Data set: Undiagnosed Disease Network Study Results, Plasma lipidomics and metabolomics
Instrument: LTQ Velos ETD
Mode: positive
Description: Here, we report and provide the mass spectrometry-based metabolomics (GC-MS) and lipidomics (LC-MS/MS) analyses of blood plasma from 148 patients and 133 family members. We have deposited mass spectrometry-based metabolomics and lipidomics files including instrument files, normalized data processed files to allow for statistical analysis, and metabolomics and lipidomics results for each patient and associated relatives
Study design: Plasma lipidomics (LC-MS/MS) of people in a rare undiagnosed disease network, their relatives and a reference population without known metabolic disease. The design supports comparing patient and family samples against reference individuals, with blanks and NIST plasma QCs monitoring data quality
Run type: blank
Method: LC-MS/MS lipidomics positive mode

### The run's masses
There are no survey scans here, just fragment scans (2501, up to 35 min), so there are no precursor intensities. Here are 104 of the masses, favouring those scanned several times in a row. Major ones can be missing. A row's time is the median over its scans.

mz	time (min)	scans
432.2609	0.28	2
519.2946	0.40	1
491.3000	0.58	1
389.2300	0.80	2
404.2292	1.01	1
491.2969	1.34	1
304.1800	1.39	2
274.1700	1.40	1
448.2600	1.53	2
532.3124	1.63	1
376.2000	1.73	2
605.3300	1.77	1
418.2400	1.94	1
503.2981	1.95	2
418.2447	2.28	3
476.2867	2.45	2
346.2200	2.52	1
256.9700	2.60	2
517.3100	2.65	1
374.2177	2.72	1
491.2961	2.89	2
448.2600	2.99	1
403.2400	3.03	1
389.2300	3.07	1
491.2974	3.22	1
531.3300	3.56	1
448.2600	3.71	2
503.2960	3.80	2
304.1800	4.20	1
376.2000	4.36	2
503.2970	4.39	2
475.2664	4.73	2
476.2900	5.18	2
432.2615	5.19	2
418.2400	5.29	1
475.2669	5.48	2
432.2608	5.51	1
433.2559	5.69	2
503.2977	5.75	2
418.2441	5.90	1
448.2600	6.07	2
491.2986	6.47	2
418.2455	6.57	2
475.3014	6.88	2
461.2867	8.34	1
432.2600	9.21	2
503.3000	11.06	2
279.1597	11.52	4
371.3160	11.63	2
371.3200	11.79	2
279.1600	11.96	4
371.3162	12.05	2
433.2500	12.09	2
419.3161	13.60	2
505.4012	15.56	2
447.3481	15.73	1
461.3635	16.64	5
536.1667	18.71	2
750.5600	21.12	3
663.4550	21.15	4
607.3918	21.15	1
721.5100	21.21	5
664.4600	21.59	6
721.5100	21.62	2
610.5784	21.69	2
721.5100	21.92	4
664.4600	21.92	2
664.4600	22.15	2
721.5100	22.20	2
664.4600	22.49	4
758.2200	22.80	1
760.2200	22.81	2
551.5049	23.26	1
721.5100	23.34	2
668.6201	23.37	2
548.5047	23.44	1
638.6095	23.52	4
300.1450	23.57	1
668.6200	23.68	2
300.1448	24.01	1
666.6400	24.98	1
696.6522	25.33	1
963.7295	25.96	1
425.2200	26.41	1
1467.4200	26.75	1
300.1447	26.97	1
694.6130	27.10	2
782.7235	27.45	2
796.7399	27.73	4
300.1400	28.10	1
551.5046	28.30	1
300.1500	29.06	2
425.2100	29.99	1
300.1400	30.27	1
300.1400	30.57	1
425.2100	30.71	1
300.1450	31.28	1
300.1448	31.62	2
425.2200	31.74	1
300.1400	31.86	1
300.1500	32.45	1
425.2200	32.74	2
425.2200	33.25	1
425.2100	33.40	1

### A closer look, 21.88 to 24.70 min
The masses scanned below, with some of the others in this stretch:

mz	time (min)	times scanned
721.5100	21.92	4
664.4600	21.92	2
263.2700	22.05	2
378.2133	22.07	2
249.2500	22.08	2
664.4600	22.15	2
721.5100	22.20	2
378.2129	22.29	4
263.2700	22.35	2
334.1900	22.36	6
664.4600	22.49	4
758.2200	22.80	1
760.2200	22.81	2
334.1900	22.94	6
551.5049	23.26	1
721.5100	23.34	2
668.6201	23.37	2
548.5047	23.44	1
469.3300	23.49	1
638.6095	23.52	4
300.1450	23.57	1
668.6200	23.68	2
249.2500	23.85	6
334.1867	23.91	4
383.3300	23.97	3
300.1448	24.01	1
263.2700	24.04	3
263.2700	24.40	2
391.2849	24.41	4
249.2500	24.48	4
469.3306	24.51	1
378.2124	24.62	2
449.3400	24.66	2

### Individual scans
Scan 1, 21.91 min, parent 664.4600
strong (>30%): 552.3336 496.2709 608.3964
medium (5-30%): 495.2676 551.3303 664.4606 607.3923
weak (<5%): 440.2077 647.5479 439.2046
Best ion formula, uncertain: C42H64O4P+. What was isolated is the M+1 isotope of that ion.

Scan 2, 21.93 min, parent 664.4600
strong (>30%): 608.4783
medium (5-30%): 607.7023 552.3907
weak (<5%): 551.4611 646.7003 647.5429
Best ion formula, uncertain: C42H64O4P+. What was isolated is the M+1 isotope of that ion.

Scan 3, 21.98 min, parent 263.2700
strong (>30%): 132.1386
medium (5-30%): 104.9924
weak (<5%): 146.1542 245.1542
Best ion formula, uncertain: C14H35N2O2+.
Peaks:
  132.1386 C7H18NO+

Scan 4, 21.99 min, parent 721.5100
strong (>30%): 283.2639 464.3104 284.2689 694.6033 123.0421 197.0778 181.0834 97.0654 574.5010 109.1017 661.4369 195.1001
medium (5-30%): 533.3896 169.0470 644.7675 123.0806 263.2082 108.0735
Low-mass fragments fit 123.0806 C8H11O+, 109.1017 C8H13+, 97.0654 C6H9O+.

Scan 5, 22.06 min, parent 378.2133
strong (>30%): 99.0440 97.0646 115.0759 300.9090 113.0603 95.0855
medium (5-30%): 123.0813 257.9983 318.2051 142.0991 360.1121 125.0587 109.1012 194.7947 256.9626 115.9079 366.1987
Best ion formula, uncertain: C17H32NO8+. This scan alone may not settle the call.
Peaks:
  123.0813 C8H11O+
  115.0759 C6H11O2+
  113.0603 C6H9O2+
  109.1012 C8H13+
  99.0440 C5H7O2+
  97.0646 C6H9O+
  95.0855 C7H11+

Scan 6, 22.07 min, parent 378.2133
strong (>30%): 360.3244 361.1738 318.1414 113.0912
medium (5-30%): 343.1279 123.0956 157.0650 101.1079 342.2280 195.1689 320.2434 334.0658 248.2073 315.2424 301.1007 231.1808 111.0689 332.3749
Best ion formula, uncertain: C17H32NO8+. This scan alone may not settle the call.

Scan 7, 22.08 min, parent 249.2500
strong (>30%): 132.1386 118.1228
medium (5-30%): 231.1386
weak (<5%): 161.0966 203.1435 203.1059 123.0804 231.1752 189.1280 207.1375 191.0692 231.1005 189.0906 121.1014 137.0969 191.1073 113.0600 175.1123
Not annotated.

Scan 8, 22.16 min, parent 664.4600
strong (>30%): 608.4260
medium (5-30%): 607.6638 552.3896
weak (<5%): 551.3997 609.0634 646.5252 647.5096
Best ion formula, uncertain: C42H64O4P+. What was isolated is the M+1 isotope of that ion.

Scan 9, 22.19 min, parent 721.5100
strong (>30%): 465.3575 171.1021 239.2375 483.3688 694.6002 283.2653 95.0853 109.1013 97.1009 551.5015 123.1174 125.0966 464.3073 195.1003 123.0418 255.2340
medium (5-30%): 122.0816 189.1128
Low-mass fragments fit 171.1021 C9H15O3+, 125.0966 C8H13O+, 123.1174 C9H15+, 122.0816 C4H12NO3+, 109.1013 C8H13+, 97.1009 C7H13+, 95.0853 C7H11+.

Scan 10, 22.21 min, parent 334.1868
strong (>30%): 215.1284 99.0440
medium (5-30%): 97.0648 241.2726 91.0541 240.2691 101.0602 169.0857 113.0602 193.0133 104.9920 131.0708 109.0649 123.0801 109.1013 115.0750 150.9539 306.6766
Best ion formula, uncertain: C15H28NO7+. This scan alone may not settle the call.
Peaks:
  215.1284 C11H19O4+
  169.0857 C9H13O3+
  131.0708 C6H11O3+
  123.0801 C8H11O+
  115.0750 C6H11O2+
  113.0602 C6H9O2+
  109.1013 C8H13+
  109.0649 C7H9O+
  101.0602 C5H9O2+
  99.0440 C5H7O2+
  97.0648 C6H9O+
  91.0541 C7H7+

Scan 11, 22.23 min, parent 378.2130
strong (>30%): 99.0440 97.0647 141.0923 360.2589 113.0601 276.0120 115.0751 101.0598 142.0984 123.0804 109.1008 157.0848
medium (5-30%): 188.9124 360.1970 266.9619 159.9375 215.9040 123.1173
Best ion formula, uncertain: C17H32NO8+. This scan alone may not settle the call.
Peaks:
  123.1173 C9H15+
  123.0804 C8H11O+
  115.0751 C6H11O2+
  113.0601 C6H9O2+
  109.1008 C8H13+
  101.0598 C5H9O2+
  99.0440 C5H7O2+
  97.0647 C6H9O+

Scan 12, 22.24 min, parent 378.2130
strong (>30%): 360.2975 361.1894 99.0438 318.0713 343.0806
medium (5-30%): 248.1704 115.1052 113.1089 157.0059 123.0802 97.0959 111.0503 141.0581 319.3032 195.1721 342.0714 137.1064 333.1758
Best ion formula, uncertain: C17H32NO8+. This scan alone may not settle the call.

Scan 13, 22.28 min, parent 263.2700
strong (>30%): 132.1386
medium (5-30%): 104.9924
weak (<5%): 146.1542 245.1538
Best ion formula, uncertain: C14H35N2O2+.
Peaks:
  132.1386 C7H18NO+

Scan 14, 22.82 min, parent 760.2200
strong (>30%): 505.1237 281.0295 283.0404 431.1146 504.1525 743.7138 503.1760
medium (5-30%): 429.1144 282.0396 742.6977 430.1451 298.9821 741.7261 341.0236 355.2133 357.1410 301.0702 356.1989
Likely siloxane background ion. This scan alone may not settle the call.

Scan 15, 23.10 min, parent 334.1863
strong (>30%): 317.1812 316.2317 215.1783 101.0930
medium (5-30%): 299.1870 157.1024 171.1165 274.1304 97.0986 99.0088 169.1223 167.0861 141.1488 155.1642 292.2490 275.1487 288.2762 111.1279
Not annotated.

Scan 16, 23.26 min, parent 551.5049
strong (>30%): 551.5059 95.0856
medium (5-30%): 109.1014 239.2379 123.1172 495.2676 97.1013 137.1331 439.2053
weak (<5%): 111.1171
Ion formula C35H67O4+; adduct and structure open. Likely class: Glycerolipids.
Peaks:
  551.5059 C35H67O4+ precursor
  239.2379 C16H31O+
  137.1331 C10H17+
  123.1172 C9H15+
  111.1171 C8H15+
  109.1014 C8H13+
  97.1013 C7H13+
  95.0856 C7H11+

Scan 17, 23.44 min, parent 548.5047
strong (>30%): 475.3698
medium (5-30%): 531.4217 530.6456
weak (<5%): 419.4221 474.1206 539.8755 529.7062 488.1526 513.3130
Ion formula C35H66NO3+; adduct and structure open. This scan alone may not settle the call. Much of the strong signal is not assigned to this ion.

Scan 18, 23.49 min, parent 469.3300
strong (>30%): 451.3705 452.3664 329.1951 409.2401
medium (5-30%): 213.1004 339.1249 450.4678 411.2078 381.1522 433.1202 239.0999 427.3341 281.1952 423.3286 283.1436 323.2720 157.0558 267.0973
Best ion formula, uncertain: C28H46NaO4+. This ion alone may not settle the call.

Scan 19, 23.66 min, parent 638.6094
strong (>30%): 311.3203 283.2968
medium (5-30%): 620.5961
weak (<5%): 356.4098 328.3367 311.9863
Ion formula C40H80NO4+; adduct and structure open. This scan alone may not settle the call.
Peaks:
  620.5961 C40H78NO3+ (loss of H2O)

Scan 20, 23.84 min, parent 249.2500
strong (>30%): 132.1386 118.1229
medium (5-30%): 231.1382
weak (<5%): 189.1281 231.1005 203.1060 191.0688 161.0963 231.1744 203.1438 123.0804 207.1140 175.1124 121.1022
No annotation.

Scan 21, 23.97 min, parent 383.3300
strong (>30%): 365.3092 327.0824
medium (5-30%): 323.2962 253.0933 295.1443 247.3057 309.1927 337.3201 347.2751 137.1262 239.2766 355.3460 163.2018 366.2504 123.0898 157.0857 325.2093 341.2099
Best ion formula, uncertain: C27H43O+. This scan alone may not settle the call.

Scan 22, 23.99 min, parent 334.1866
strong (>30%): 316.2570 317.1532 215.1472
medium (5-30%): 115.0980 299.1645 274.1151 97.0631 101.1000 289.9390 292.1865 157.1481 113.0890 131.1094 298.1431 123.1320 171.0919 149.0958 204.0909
Low-mass fragments fit 171.0919 C11H11N2+, 115.0980 C4H11N4+.

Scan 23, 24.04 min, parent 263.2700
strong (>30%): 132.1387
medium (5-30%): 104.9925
Best ion formula, uncertain: C14H35N2O2+.
Peaks:
  132.1387 C7H18NO+

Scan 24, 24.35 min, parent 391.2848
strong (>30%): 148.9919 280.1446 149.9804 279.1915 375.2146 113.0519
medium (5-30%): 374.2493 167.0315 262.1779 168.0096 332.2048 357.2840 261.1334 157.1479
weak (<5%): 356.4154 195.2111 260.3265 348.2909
Best ion formula, uncertain: C24H39O4+. Much of the strong signal is not assigned to this ion.

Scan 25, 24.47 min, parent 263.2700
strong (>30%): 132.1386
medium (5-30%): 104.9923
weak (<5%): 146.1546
Best ion formula, uncertain: C14H35N2O2+.
Peaks:
  132.1386 C7H18NO+

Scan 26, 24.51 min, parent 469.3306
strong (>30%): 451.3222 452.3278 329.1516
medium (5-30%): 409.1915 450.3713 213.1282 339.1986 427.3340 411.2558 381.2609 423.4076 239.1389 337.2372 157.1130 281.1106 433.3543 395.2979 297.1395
Best ion formula, uncertain: C28H46NaO4+. This ion alone may not settle the call.

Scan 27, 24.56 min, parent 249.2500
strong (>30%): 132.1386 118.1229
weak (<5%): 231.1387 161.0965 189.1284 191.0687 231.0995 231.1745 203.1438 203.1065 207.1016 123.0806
No annotation.

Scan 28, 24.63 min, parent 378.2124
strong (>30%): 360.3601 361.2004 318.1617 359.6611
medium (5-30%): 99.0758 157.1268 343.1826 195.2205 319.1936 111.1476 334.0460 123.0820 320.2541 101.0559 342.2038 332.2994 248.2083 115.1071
Best ion formula, uncertain: C17H32NO8+. This scan alone may not settle the call. Much of the strong signal is not assigned to this ion.

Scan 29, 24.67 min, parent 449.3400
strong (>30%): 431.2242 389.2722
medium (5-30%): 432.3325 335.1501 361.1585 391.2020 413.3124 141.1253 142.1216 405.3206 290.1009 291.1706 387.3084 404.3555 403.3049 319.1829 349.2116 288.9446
Best ion formula, uncertain: C26H45N2O4+. This scan alone may not settle the call.

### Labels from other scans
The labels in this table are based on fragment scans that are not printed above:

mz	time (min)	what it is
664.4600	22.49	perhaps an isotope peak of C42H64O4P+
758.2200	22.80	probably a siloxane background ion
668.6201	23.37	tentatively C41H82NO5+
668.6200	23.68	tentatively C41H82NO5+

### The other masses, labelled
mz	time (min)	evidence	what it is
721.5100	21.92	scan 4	unknown
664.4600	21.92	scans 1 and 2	perhaps an isotope peak of C42H64O4P+
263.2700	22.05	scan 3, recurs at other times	tentatively C14H35N2O2+ (perhaps background, or a peak's tail)
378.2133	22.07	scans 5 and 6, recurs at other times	tentatively C17H32NO8+ (perhaps background, or a peak's tail)
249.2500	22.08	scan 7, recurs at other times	unknown (perhaps background, or a peak's tail)
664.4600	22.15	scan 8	perhaps an isotope peak of C42H64O4P+
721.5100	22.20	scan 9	unknown
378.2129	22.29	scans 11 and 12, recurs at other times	tentatively C17H32NO8+ (perhaps background, or a peak's tail)
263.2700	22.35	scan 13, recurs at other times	tentatively C14H35N2O2+ (perhaps background, or a peak's tail)
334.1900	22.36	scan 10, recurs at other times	tentatively C15H28NO7+ (perhaps background, or a peak's tail)
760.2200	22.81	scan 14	probably a siloxane background ion
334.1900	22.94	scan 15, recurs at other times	unknown (perhaps background, or a peak's tail)
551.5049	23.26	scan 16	C35H67O4+
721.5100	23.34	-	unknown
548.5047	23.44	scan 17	probably C35H66NO3+ (the spectrum may be mixed)
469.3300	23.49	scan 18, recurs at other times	tentatively C28H46NaO4+ (perhaps background, or a peak's tail)
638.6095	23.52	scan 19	probably C40H80NO4+
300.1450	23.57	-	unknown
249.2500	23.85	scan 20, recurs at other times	unknown (perhaps background, or a peak's tail)
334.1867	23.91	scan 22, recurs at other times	unknown (perhaps background, or a peak's tail)
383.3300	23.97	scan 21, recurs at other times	tentatively C27H43O+ (perhaps background, or a peak's tail)
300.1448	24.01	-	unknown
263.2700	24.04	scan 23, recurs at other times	tentatively C14H35N2O2+ (perhaps background, or a peak's tail)
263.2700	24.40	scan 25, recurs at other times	tentatively C14H35N2O2+ (perhaps background, or a peak's tail)
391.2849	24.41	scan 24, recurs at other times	tentatively C24H39O4+ (the spectrum may be mixed) (perhaps background, or a peak's tail)
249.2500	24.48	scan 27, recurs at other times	unknown (perhaps background, or a peak's tail)
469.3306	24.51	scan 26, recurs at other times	tentatively C28H46NaO4+ (perhaps background, or a peak's tail)
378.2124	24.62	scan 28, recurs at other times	tentatively C17H32NO8+ (the spectrum may be mixed) (perhaps background, or a peak's tail)
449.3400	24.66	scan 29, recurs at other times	tentatively C26H45N2O4+ (perhaps background, or a peak's tail)